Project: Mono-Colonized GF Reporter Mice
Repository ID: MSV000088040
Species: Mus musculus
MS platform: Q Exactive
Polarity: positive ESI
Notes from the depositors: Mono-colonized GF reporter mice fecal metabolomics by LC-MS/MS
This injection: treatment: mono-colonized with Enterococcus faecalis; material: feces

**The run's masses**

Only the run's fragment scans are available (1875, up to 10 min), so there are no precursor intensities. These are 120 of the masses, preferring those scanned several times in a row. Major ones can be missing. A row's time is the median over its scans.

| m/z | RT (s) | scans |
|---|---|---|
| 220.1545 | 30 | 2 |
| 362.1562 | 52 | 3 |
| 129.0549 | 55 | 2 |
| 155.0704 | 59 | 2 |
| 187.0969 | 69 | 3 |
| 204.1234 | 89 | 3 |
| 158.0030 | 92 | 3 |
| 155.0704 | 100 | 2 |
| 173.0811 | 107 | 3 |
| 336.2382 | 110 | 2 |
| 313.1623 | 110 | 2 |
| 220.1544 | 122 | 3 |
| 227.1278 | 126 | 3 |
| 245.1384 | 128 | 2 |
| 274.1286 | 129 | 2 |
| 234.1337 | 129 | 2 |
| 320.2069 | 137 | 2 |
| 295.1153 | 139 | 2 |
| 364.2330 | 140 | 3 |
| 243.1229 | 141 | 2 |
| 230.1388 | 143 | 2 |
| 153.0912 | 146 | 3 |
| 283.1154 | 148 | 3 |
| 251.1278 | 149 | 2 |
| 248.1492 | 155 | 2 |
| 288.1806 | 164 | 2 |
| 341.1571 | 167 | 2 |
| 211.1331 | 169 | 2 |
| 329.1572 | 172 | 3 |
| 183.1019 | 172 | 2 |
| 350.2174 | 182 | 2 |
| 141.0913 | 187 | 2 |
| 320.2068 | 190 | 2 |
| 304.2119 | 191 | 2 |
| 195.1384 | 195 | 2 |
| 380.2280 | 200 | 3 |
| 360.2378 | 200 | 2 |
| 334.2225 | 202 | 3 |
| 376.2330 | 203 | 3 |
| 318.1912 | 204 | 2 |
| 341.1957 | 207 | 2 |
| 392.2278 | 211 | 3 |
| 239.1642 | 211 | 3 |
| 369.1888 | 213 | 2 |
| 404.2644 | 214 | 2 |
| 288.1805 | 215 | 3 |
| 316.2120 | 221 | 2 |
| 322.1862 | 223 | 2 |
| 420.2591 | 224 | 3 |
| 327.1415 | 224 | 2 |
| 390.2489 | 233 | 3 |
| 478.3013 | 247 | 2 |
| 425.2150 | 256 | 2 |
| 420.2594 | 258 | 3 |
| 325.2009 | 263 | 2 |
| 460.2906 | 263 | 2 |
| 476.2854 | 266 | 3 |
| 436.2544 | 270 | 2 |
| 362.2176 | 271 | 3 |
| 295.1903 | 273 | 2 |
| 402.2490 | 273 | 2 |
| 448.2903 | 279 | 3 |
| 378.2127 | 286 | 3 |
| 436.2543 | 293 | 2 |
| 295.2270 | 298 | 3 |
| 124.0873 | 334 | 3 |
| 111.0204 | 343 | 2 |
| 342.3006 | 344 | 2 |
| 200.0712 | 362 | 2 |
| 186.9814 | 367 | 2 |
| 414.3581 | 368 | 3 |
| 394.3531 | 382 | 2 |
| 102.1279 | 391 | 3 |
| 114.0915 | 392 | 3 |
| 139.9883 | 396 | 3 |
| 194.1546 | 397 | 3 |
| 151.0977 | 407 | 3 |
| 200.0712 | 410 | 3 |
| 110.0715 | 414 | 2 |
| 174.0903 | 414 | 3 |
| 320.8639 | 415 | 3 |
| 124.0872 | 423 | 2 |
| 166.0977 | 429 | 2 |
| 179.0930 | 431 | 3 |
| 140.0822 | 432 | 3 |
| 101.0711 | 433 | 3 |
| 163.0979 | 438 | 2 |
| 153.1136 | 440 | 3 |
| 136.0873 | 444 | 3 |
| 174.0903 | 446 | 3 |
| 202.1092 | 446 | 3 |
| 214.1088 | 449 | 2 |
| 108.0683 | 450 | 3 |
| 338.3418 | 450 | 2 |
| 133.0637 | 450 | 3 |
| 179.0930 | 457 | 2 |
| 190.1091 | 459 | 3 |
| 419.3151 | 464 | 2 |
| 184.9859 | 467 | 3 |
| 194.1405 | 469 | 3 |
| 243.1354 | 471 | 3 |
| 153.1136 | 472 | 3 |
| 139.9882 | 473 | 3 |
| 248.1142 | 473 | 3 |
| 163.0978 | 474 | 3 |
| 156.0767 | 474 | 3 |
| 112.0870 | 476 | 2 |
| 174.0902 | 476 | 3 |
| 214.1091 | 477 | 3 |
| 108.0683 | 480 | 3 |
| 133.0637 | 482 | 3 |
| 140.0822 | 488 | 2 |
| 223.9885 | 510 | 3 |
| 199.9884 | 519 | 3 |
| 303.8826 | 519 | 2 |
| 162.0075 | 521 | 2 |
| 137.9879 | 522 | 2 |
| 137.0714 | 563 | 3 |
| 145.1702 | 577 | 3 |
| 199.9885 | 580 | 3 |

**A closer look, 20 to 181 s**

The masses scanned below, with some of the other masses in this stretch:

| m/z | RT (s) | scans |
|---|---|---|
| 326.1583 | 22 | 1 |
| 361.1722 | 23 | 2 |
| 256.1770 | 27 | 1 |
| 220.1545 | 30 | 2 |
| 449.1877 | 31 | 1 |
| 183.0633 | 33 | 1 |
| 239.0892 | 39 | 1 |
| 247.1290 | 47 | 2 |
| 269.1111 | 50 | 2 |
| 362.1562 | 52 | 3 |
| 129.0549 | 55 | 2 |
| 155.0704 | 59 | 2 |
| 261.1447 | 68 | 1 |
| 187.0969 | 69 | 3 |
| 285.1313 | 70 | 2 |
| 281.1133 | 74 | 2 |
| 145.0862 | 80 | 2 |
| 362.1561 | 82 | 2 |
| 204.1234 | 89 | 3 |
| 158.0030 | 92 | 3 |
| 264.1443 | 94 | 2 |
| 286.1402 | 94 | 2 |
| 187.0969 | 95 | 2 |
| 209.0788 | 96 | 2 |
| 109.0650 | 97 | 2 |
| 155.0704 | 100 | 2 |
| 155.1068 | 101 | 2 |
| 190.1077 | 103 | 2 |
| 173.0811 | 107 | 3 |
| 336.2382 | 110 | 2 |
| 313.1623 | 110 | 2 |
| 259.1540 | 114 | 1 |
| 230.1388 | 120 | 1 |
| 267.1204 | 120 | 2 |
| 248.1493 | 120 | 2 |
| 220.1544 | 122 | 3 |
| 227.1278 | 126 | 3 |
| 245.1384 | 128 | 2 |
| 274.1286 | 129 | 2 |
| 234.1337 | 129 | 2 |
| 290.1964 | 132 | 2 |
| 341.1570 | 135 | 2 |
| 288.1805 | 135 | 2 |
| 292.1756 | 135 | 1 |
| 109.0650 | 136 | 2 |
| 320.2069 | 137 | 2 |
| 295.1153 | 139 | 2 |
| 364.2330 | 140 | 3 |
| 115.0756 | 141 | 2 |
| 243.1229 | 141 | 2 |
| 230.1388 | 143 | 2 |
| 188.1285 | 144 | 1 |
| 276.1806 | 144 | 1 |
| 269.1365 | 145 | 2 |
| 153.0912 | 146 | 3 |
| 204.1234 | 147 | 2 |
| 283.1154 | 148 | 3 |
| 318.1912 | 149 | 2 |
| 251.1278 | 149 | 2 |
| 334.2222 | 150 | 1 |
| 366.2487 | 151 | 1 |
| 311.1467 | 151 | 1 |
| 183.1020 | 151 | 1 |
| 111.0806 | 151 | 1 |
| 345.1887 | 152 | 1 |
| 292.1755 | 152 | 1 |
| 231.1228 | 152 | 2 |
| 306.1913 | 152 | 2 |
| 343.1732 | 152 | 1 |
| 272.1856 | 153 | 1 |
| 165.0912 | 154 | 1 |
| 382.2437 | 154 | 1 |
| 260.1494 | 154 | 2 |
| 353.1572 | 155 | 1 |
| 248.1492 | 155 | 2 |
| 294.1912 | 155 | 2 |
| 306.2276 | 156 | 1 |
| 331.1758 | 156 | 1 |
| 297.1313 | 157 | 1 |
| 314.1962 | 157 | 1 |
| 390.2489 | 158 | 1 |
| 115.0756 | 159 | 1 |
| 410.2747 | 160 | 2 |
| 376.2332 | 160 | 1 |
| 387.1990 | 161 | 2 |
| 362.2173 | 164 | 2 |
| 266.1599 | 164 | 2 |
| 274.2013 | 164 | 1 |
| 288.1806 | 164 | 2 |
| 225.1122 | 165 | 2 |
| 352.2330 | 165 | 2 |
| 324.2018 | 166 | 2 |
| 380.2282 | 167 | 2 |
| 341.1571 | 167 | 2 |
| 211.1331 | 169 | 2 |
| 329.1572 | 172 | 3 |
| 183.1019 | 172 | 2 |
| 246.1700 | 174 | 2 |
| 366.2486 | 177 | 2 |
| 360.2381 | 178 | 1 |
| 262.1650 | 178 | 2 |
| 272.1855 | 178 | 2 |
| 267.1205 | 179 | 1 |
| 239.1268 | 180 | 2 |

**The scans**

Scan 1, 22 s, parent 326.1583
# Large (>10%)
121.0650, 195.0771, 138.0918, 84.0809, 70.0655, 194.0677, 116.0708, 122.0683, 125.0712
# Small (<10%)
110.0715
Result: Small ions: 138.0918 C8H12NO+, 125.0712 C6H9N2O+, 121.0650 C8H9O+, 116.0708 C5H10NO2+, 84.0809 C5H10N+, 70.0655 C4H8N+. Often a marker: 84.0809 (lysine or pipecolate immonium), 70.0655 (proline immonium); isomers are possible. No confident formula. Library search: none.

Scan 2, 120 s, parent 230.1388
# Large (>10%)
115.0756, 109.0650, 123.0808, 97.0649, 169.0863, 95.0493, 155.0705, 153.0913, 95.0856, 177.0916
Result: Composition C11H20NO4+; not identified further. Estimated probability 0.99.
Peak formulas, by exact mass: 177.0916: C11H13O2+ (loss of 2 H2O + NH3); 169.0863: C9H13O3+ (loss of C2H7NO); 155.0705: C8H11O3+ (loss of C3H9NO); 153.0913: C9H13O2+ (loss of C2H7NO2); 115.0756: C6H11O2+; 109.0650: C7H9O+; 97.0649: C6H9O+; 95.0856: C7H11+; 95.0493: C6H7O+

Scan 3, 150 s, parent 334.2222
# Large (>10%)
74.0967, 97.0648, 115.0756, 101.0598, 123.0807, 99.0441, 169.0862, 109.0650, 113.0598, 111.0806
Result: Best ion formula, uncertain: C16H32NO6+. Estimated probability 0.80.
Peak formulas, by exact mass: 169.0862: C9H13O3+; 115.0756: C6H11O2+; 113.0598: C6H9O2+; 111.0806: C7H11O+; 109.0650: C7H9O+; 101.0598: C5H9O2+; 99.0441: C5H7O2+; 97.0648: C6H9O+

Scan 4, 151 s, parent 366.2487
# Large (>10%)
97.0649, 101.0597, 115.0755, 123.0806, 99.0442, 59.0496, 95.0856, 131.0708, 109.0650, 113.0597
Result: C17H36NO7+; most likely C17H32O7 as [M+NH4]+. No structure assigned. Estimated probability 0.89.
Peak formulas, by exact mass: 131.0708: C6H11O3+; 115.0755: C6H11O2+; 113.0597: C6H9O2+; 109.0650: C7H9O+; 101.0597: C5H9O2+; 99.0442: C5H7O2+; 97.0649: C6H9O+; 95.0856: C7H11+; 59.0496: C3H7O+

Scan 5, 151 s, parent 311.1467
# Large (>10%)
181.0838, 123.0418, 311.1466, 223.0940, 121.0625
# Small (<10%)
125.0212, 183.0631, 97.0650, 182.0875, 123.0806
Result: Best ion formula, uncertain: C14H24NaO6+. Estimated probability 0.53.
Peak formulas, by exact mass: 311.1466: C14H24NaO6+ precursor; 223.0940: C10H16NaO4+ (loss of C4H8O2); 183.0631: C7H12NaO4+; 181.0838: C8H14NaO3+; 125.0212: C4H6NaO3+; 123.0418: C5H8NaO2+; 121.0625: C6H10NaO+; 97.0650: C6H9O+

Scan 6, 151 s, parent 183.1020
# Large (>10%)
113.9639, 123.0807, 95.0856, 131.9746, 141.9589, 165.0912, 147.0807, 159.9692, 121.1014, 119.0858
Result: C10H15O3+; most likely C10H14O3 as [M+H]+. No structure assigned. Much of the strong signal is not assigned to this ion.

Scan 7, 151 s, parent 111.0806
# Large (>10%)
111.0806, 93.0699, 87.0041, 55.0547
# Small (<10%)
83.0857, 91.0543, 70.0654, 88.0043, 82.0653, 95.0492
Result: Mass differences fit H2O to 93.0699, CO to 83.0857. Small ions: 93.0699 C7H9+, 83.0857 C6H11+, 82.0653 C5H8N+, 70.0654 C4H8N+, 55.0547 C4H7+. Often a marker: 70.0654 (proline immonium); isomers are possible. No confident formula. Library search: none.

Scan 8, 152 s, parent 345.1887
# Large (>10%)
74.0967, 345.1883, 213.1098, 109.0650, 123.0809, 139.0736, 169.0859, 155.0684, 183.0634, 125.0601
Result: Small ions: 125.0601 C7H9O2+, 109.0650 C7H9O+, 74.0967 C4H12N+. No confident formula. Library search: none.

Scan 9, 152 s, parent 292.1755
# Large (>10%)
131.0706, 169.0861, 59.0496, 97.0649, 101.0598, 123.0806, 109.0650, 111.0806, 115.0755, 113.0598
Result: C13H26NO6+; most likely C13H22O6 as [M+NH4]+. No structure assigned. Estimated probability 0.80.
Peak formulas, by exact mass: 131.0706: C6H11O3+; 115.0755: C6H11O2+; 113.0598: C6H9O2+; 111.0806: C7H11O+; 109.0650: C7H9O+; 101.0598: C5H9O2+; 97.0649: C6H9O+; 59.0496: C3H7O+

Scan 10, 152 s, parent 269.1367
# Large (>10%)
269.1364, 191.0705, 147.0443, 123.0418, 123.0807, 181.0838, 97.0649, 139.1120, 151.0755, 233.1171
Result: C12H22NaO5+; most likely C12H22O5 as [M+Na]+. No structure assigned. Another ion of the same compound would help confirm this. Estimated probability 0.88.
Peak formulas, by exact mass: 269.1364: C12H22NaO5+ precursor; 181.0838: C8H14NaO3+ (loss of C4H8O2); 151.0755: C9H11O2+; 139.1120: C9H15O+; 123.0418: C5H8NaO2+; 97.0649: C6H9O+

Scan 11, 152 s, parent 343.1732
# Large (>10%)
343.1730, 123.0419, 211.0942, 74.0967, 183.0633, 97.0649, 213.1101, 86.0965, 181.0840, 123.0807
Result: Small ions: 86.0965 C5H12N+, 74.0967 C4H12N+. Often a marker: 86.0965 (leucine or isoleucine immonium); isomers are possible. No confident formula. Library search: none.

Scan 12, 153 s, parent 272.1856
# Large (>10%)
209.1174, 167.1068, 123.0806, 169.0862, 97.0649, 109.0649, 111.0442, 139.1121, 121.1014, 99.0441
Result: C14H26NO4+; most likely C14H22O4 as [M+NH4]+. No structure assigned. Estimated probability 0.86.
Peak formulas, by exact mass: 209.1174: C12H17O3+; 169.0862: C9H13O3+; 167.1068: C10H15O2+; 139.1121: C9H15O+; 111.0442: C6H7O2+; 109.0649: C7H9O+; 99.0441: C5H7O2+; 97.0649: C6H9O+

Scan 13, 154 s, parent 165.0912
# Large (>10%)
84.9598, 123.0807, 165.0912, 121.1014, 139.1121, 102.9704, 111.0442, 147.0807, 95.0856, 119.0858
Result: Appears at about the same time as scan 6, and the two masses fit one molecule, C10H14O3, as [M+H]+ there and [M+H-H2O]+ here. That would make the ion C10H13O2+.

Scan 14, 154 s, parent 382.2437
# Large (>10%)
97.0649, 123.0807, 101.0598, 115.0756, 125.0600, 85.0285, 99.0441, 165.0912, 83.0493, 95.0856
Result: C17H36NO8+; most likely C17H32O8 as [M+NH4]+. No structure assigned. Estimated probability 0.80.
Peak formulas, by exact mass: 165.0912: C10H13O2+; 125.0600: C7H9O2+; 115.0756: C6H11O2+; 101.0598: C5H9O2+; 99.0441: C5H7O2+; 97.0649: C6H9O+; 95.0856: C7H11+; 85.0285: C4H5O2+; 83.0493: C5H7O+

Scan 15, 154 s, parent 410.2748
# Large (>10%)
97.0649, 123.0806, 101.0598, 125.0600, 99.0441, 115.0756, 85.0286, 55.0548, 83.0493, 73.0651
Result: C19H40NO8+; most likely C19H36O8 as [M+NH4]+. No structure assigned. Estimated probability 0.81.
Peak formulas, by exact mass: 125.0600: C7H9O2+; 115.0756: C6H11O2+; 101.0598: C5H9O2+; 99.0441: C5H7O2+; 97.0649: C6H9O+; 85.0286: C4H5O2+; 83.0493: C5H7O+; 73.0651: C4H9O+; 55.0548: C4H7+

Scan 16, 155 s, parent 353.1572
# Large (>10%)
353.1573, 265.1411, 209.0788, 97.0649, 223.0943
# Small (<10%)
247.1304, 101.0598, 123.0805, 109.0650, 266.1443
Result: Best ion formula, uncertain: C16H26NaO7+. Estimated probability 0.56.
Peak formulas, by exact mass: 353.1573: C16H26NaO7+ precursor; 265.1411: C13H22NaO4+ (loss of C3H4O3); 247.1304: C13H20NaO3+; 223.0943: C10H16NaO4+; 209.0788: C9H14NaO4+; 109.0650: C7H9O+; 101.0598: C5H9O2+; 97.0649: C6H9O+

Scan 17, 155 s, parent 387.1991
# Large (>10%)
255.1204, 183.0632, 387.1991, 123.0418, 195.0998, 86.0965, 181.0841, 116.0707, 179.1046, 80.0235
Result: Small ions: 116.0707 C5H10NO2+, 86.0965 C5H12N+. Often a marker: 86.0965 (leucine or isoleucine immonium); isomers are possible. No confident formula. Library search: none.

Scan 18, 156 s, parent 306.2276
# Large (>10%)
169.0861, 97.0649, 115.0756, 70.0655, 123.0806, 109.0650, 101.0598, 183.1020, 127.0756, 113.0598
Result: Best ion formula, uncertain: C15H32NO5+. Another ion of the same compound would help confirm this. Estimated probability 0.58.
Peak formulas, by exact mass: 127.0756: C7H11O2+; 115.0756: C6H11O2+; 113.0598: C6H9O2+; 109.0650: C7H9O+; 101.0598: C5H9O2+; 97.0649: C6H9O+

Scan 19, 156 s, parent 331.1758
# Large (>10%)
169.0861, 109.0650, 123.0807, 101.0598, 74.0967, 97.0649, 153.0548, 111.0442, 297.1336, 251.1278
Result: Small ions: 109.0650 C7H9O+, 74.0967 C4H12N+. No confident formula. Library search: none.

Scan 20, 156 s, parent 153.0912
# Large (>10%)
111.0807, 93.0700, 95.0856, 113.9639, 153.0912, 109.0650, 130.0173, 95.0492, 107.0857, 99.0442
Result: C9H13O2+; most likely C9H12O2 as [M+H]+. No structure assigned. Estimated probability 0.78.
Possible structures for C9H12O2 [M+H]+ (probability): 0.08 2-Propenyl 2,4-hexadienoate, C=CCOC(=O)C=CC=CC; 0.03 4-(5-methyl-2-furanyl)-2-butanone, CC(=O)CCc1ccc(C)o1; 0.89 other
Peak formulas, by exact mass: 153.0912: C9H13O2+ precursor; 111.0807: C7H11O+ (loss of C2H2O); 109.0650: C7H9O+ (loss of C2H4O); 107.0857: C8H11+ (loss of CH2O2); 99.0442: C5H7O2+ (loss of C4H6); 95.0856: C7H11+ (loss of C2H2O2); 95.0492: C6H7O+ (loss of C3H6O); 93.0700: C7H9+ (loss of C2H4O2)

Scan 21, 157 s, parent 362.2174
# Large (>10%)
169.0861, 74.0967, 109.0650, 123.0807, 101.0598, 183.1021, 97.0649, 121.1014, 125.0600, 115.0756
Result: Best ion formula, uncertain: C17H32NO7+. Estimated probability 0.80.
Peak formulas, by exact mass: 183.1021: C10H15O3+; 169.0861: C9H13O3+; 125.0600: C7H9O2+; 115.0756: C6H11O2+; 109.0650: C7H9O+; 101.0598: C5H9O2+; 97.0649: C6H9O+

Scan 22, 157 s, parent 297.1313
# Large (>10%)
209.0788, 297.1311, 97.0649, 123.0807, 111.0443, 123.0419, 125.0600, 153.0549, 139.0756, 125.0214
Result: C13H22NaO6+; most likely C13H22O6 as [M+Na]+. No structure assigned. A better scan would help confirm this. Estimated probability 0.81.
Peak formulas, by exact mass: 297.1311: C13H22NaO6+ precursor; 209.0788: C9H14NaO4+ (loss of C4H8O2); 153.0549: C8H9O3+; 139.0756: C8H11O2+; 125.0600: C7H9O2+; 125.0214: C4H6NaO3+; 123.0419: C5H8NaO2+; 111.0443: C6H7O2+; 97.0649: C6H9O+

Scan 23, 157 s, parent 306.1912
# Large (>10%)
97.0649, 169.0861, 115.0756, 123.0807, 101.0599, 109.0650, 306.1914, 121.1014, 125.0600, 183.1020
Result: Best ion formula, uncertain: C14H28NO6+. Another ion of the same compound would help confirm this. Estimated probability 0.70.
Peak formulas, by exact mass: 306.1914: C14H28NO6+ precursor; 125.0600: C7H9O2+; 115.0756: C6H11O2+; 109.0650: C7H9O+; 101.0599: C5H9O2+; 97.0649: C6H9O+

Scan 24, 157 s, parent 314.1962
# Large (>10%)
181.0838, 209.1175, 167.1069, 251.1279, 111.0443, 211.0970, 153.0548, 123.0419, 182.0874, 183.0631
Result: Best ion formula, uncertain: C16H28NO5+. A better scan would help confirm this. Estimated probability 0.74.
Peak formulas, by exact mass: 251.1279: C14H19O4+; 211.0970: C11H15O4+; 209.1175: C12H17O3+; 167.1069: C10H15O2+; 153.0548: C8H9O3+; 111.0443: C6H7O2+

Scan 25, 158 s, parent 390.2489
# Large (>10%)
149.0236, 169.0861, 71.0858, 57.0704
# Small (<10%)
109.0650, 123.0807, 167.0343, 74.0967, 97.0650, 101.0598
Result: Best ion formula, uncertain: C19H36NO7+. A better scan would help confirm this. Estimated probability 0.80.
Peak formulas, by exact mass: 169.0861: C9H13O3+; 167.0343: C8H7O4+; 149.0236: C8H5O3+; 109.0650: C7H9O+; 101.0598: C5H9O2+; 97.0650: C6H9O+; 71.0858: C5H11+; 57.0704: C4H9+

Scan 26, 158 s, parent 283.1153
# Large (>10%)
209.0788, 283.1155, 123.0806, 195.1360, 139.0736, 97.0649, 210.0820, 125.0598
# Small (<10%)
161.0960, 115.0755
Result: C12H20NaO6+; most likely C12H20O6 as [M+Na]+. No structure assigned. Estimated probability 0.88.
Peak formulas, by exact mass: 283.1155: C12H20NaO6+ precursor; 209.0788: C9H14NaO4+ (loss of C3H6O2); 195.1360: C10H20NaO2+ (loss of C2O4); 161.0960: C11H13O+; 139.0736: C6H12NaO2+; 125.0598: C7H9O2+; 115.0755: C6H11O2+; 97.0649: C6H9O+

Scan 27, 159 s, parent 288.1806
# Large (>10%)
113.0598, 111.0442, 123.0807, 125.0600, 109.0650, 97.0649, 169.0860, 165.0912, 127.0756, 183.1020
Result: C14H26NO5+; most likely C14H22O5 as [M+NH4]+. No structure assigned. Estimated probability 0.77.
Peak formulas, by exact mass: 183.1020: C10H15O3+; 169.0860: C9H13O3+; 127.0756: C7H11O2+; 125.0600: C7H9O2+; 113.0598: C6H9O2+; 111.0442: C6H7O2+; 109.0650: C7H9O+; 97.0649: C6H9O+

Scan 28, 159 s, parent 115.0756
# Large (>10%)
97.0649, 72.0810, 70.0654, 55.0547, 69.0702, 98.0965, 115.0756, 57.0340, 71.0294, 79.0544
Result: Mass differences fit H2O to 97.0649, 2 H2O to 79.0544, CH2O2 to 69.0702, C2H4O2 to 55.0547. Small ions: 70.0654 C4H8N+, 69.0702 C5H9+, 57.0340 C3H5O+, 55.0547 C4H7+. Often a marker: 70.0654 (proline immonium); isomers are possible. No confident formula. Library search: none.

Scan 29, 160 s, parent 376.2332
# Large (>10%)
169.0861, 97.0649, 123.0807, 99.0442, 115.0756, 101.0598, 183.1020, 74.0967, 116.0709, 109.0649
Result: Best ion formula, uncertain: C18H34NO7+. Estimated probability 0.61.
Peak formulas, by exact mass: 183.1020: C10H15O3+; 169.0861: C9H13O3+; 116.0709: C5H10NO2+; 115.0756: C6H11O2+; 109.0649: C7H9O+; 101.0598: C5H9O2+; 99.0442: C5H7O2+; 97.0649: C6H9O+; 74.0967: C4H12N+

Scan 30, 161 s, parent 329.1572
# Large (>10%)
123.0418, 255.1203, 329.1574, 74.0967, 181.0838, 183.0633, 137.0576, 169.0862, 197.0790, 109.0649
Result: Best ion formula, uncertain: C14H26NaO7+. Estimated probability 0.75.
Peak formulas, by exact mass: 329.1574: C14H26NaO7+ precursor; 255.1203: C11H20NaO5+ (loss of C3H6O2); 197.0790: C8H14NaO4+; 183.0633: C7H12NaO4+; 181.0838: C8H14NaO3+; 169.0862: C9H13O3+; 137.0576: C6H10NaO2+; 123.0418: C5H8NaO2+; 109.0649: C7H9O+

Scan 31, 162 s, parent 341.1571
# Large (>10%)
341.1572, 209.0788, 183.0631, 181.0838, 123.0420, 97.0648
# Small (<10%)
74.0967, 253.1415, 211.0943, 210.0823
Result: C15H26NaO7+; most likely C15H26O7 as [M+Na]+. No structure assigned. Estimated probability 0.78.
Peak formulas, by exact mass: 341.1572: C15H26NaO7+ precursor; 253.1415: C12H22NaO4+ (loss of C3H4O3); 211.0943: C9H16NaO4+; 209.0788: C9H14NaO4+; 183.0631: C7H12NaO4+; 181.0838: C8H14NaO3+; 123.0420: C5H8NaO2+; 97.0648: C6H9O+

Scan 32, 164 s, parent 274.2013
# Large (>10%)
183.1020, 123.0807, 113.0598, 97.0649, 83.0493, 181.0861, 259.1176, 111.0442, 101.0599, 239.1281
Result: Best ion formula, uncertain: C14H28NO4+. Another ion of the same compound would help confirm this. Estimated probability 0.57.
Peak formulas, by exact mass: 113.0598: C6H9O2+; 111.0442: C6H7O2+; 101.0599: C5H9O2+; 97.0649: C6H9O+; 83.0493: C5H7O+

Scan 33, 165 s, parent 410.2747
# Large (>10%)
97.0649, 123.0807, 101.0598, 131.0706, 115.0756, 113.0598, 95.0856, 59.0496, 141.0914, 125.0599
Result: C19H40NO8+; most likely C19H36O8 as [M+NH4]+. No structure assigned. Estimated probability 0.82.
Peak formulas, by exact mass: 141.0914: C8H13O2+; 131.0706: C6H11O3+; 125.0599: C7H9O2+; 115.0756: C6H11O2+; 113.0598: C6H9O2+; 101.0598: C5H9O2+; 97.0649: C6H9O+; 95.0856: C7H11+; 59.0496: C3H7O+

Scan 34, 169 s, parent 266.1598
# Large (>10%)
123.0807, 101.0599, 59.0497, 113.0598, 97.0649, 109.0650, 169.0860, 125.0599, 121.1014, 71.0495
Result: Best ion formula, uncertain: C11H24NO6+. Another ion of the same compound would help confirm this. Estimated probability 0.82.
Peak formulas, by exact mass: 169.0860: C9H13O3+; 125.0599: C7H9O2+; 113.0598: C6H9O2+; 109.0650: C7H9O+; 101.0599: C5H9O2+; 97.0649: C6H9O+; 71.0495: C4H7O+; 59.0497: C3H7O+

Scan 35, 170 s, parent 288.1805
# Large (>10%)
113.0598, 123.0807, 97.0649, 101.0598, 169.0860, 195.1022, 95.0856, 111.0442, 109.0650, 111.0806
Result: C14H26NO5+; most likely C14H22O5 as [M+NH4]+. No structure assigned. Estimated probability 0.78.
Peak formulas, by exact mass: 195.1022: C11H15O3+; 169.0860: C9H13O3+; 113.0598: C6H9O2+; 111.0806: C7H11O+; 111.0442: C6H7O2+; 109.0650: C7H9O+; 101.0598: C5H9O2+; 97.0649: C6H9O+; 95.0856: C7H11+

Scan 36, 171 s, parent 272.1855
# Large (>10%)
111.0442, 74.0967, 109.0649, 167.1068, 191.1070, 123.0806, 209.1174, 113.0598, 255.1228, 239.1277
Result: Best ion formula, uncertain: C14H26NO4+. Estimated probability 0.59.
Peak formulas, by exact mass: 209.1174: C12H17O3+; 191.1070: C12H15O2+; 167.1068: C10H15O2+; 113.0598: C6H9O2+; 111.0442: C6H7O2+; 109.0649: C7H9O+

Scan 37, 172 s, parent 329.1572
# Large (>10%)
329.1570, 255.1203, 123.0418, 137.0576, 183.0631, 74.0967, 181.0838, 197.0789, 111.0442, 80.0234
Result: C14H26NaO7+; most likely C14H26O7 as [M+Na]+. No structure assigned. Estimated probability 0.80.
Peak formulas, by exact mass: 329.1570: C14H26NaO7+ precursor; 255.1203: C11H20NaO5+ (loss of C3H6O2); 197.0789: C8H14NaO4+; 183.0631: C7H12NaO4+; 181.0838: C8H14NaO3+; 137.0576: C6H10NaO2+; 123.0418: C5H8NaO2+; 111.0442: C6H7O2+

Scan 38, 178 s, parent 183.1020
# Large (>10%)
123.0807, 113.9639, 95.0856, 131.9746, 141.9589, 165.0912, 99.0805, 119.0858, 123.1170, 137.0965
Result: C10H15O3+; most likely C10H14O3 as [M+H]+. No structure assigned. Estimated probability 0.80.
Peak formulas, by exact mass: 165.0912: C10H13O2+ (loss of H2O); 137.0965: C9H13O+ (loss of CH2O2); 119.0858: C9H11+ (loss of CH2O2 + H2O); 99.0805: C6H11O+ (loss of C4H4O2); 95.0856: C7H11+ (loss of C3H4O3)

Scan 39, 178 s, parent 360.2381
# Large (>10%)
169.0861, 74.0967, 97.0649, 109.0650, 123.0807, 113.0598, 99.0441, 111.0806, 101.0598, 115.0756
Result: Composition C18H34NO6+; not identified further. A better scan would help confirm this. Estimated probability 0.91.
Peak formulas, by exact mass: 169.0861: C9H13O3+; 115.0756: C6H11O2+; 113.0598: C6H9O2+; 111.0806: C7H11O+; 109.0650: C7H9O+; 101.0598: C5H9O2+; 99.0441: C5H7O2+; 97.0649: C6H9O+

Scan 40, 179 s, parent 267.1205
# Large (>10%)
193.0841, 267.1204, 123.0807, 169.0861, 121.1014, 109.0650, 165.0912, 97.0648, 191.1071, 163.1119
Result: C12H20NaO5+; most likely C12H20O5 as [M+Na]+. No structure assigned. Estimated probability 0.81.
Peak formulas, by exact mass: 267.1204: C12H20NaO5+ precursor; 193.0841: C9H14NaO3+ (loss of C3H6O2); 191.1071: C12H15O2+; 169.0861: C9H13O3+ (loss of C3H7NaO2); 165.0912: C10H13O2+; 163.1119: C11H15O+; 109.0650: C7H9O+; 97.0648: C6H9O+

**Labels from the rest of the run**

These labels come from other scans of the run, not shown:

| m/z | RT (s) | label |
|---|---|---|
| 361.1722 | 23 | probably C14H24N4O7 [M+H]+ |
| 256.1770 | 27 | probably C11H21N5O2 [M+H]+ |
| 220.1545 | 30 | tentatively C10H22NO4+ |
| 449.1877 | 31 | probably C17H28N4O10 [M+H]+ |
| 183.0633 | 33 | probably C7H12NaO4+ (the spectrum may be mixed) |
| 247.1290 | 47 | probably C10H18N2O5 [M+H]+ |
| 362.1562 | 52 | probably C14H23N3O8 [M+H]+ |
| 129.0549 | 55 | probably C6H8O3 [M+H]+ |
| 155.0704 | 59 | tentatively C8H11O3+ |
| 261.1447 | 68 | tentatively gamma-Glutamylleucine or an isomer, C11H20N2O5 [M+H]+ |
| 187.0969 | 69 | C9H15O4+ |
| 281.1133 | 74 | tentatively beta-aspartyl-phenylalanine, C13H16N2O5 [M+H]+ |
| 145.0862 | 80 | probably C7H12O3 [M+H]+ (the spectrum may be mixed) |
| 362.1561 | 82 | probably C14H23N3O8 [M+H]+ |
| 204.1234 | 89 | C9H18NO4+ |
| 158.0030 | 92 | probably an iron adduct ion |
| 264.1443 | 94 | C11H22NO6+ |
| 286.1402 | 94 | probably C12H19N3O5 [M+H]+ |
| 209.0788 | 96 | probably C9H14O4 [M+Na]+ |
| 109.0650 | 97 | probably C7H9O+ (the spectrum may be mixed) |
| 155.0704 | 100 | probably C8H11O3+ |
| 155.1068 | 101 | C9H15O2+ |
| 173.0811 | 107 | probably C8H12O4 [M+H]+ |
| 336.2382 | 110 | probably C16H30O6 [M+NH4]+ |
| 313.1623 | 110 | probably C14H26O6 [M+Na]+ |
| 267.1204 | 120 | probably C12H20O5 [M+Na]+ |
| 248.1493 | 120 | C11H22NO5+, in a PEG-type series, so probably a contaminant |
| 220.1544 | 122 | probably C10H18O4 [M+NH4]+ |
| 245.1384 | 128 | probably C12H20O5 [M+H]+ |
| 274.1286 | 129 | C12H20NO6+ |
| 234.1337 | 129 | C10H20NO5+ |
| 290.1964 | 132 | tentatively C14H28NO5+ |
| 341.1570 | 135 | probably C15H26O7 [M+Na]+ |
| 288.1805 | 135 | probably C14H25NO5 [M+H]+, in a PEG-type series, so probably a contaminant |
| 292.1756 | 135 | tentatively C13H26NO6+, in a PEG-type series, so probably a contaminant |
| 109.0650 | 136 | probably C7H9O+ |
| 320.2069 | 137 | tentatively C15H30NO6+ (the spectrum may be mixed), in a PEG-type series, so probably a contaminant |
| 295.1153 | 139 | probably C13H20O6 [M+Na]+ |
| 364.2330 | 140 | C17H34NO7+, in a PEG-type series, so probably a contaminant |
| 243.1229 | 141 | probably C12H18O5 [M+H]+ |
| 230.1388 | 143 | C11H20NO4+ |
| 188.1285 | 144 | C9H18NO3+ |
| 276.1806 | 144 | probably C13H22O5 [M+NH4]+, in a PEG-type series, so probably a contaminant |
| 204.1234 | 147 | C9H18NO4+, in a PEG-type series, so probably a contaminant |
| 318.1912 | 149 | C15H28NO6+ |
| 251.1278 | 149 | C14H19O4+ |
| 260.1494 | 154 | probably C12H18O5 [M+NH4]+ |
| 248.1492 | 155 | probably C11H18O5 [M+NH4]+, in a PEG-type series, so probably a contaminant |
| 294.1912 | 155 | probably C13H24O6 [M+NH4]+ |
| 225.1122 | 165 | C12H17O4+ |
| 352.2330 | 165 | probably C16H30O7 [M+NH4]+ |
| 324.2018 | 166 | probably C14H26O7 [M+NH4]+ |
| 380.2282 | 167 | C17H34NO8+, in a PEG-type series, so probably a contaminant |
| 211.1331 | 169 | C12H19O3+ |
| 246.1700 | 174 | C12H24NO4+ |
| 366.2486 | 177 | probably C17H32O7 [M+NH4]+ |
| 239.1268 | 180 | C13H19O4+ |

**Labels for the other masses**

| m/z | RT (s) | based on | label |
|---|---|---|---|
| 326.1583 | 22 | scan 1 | unassigned |
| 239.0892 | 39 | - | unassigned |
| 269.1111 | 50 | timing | probably [M+Na]+ of the molecule that gives 247.1290 (C10H18N2O5) |
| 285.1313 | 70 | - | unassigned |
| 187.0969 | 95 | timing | probably [M+H]+ of the molecule that gives 209.0788 (C9H14O4) |
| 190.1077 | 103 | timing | probably [M+NH4]+ of the molecule that gives 173.0811 (C8H12O4) |
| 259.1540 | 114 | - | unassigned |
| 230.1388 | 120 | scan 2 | C11H20NO4+ |
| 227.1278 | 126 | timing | probably [M+H-H2O]+ of the molecule that gives 245.1384 (C12H20O5) |
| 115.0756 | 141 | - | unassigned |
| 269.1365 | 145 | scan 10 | probably C12H22O5 [M+Na]+ |
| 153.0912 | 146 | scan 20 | probably C9H12O2 [M+H]+ |
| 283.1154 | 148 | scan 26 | probably C12H20O6 [M+Na]+ |
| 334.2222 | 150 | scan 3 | tentatively C16H32NO6+ |
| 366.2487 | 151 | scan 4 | probably C17H32O7 [M+NH4]+ |
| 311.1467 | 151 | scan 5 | tentatively C14H24NaO6+ |
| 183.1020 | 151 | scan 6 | probably C10H14O3 [M+H]+ (the spectrum may be mixed) |
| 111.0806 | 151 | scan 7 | unassigned |
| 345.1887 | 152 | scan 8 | unassigned |
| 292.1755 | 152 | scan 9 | probably C13H22O6 [M+NH4]+, in a PEG-type series, so probably a contaminant |
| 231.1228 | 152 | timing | probably [M+H]+ of the molecule that gives 248.1492 (C11H18O5), in a PEG-type series, so probably a contaminant |
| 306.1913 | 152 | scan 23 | tentatively C14H28NO6+ |
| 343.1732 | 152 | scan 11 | unassigned |
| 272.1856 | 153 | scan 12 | probably C14H22O4 [M+NH4]+ |
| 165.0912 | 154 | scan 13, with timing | probably [M+H-H2O]+ of the molecule that gives 183.1020 (C10H14O3) |
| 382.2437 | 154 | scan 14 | probably C17H32O8 [M+NH4]+ |
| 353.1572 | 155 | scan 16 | tentatively C16H26NaO7+ |
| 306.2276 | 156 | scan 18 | tentatively C15H32NO5+ |
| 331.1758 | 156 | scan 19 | unassigned |
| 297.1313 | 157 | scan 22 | probably C13H22O6 [M+Na]+ |
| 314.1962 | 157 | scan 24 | tentatively C16H28NO5+ |
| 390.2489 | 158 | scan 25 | tentatively C19H36NO7+ |
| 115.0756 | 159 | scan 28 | unassigned |
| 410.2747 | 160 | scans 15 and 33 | probably C19H36O8 [M+NH4]+ |
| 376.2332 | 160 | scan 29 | tentatively C18H34NO7+, in a PEG-type series, so probably a contaminant |
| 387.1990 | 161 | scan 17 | unassigned |
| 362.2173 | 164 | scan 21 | tentatively C17H32NO7+ |
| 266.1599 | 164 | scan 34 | tentatively C11H24NO6+ |
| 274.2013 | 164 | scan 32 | tentatively C14H28NO4+ |
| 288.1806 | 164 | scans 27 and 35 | probably C14H22O5 [M+NH4]+, in a PEG-type series, so probably a contaminant |
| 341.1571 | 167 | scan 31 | probably C15H26O7 [M+Na]+ |
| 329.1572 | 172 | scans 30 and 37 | probably C14H26O7 [M+Na]+ |
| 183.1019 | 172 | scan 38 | probably C10H14O3 [M+H]+ |
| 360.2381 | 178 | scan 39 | probably C18H34NO6+ |
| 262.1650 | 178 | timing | probably [M+NH4]+ of the molecule that gives 267.1205 (C12H20O5) |
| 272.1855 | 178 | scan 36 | tentatively C14H26NO4+ |
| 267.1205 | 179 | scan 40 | probably C12H20O5 [M+Na]+ |

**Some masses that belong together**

- At 47 s, 2 masses probably come from one molecule, C10H18N2O5: 247.1290 [M+H]+ and 269.1111 [M+Na]+.
- At 96 s, 2 masses probably come from one molecule, C9H14O4: 209.0788 [M+Na]+ and 187.0969 [M+H]+.
- At 107 s, 2 masses probably come from one molecule, C8H12O4: 173.0811 [M+H]+ and 190.1077 [M+NH4]+.
- At 128 s, 2 masses probably come from one molecule, C12H20O5: 245.1384 [M+H]+ and 227.1278 [M+H-H2O]+.
- At 151 s, 2 masses probably come from one molecule, C10H14O3: 183.1020 [M+H]+ and 165.0912 [M+H-H2O]+.
- At 155 s, 2 masses probably come from one molecule, C11H18O5, in a PEG-type series, so probably a contaminant: 248.1492 [M+NH4]+ and 231.1228 [M+H]+.
- At 179 s, 2 masses probably come from one molecule, C12H20O5: 267.1205 [M+Na]+ and 262.1650 [M+NH4]+.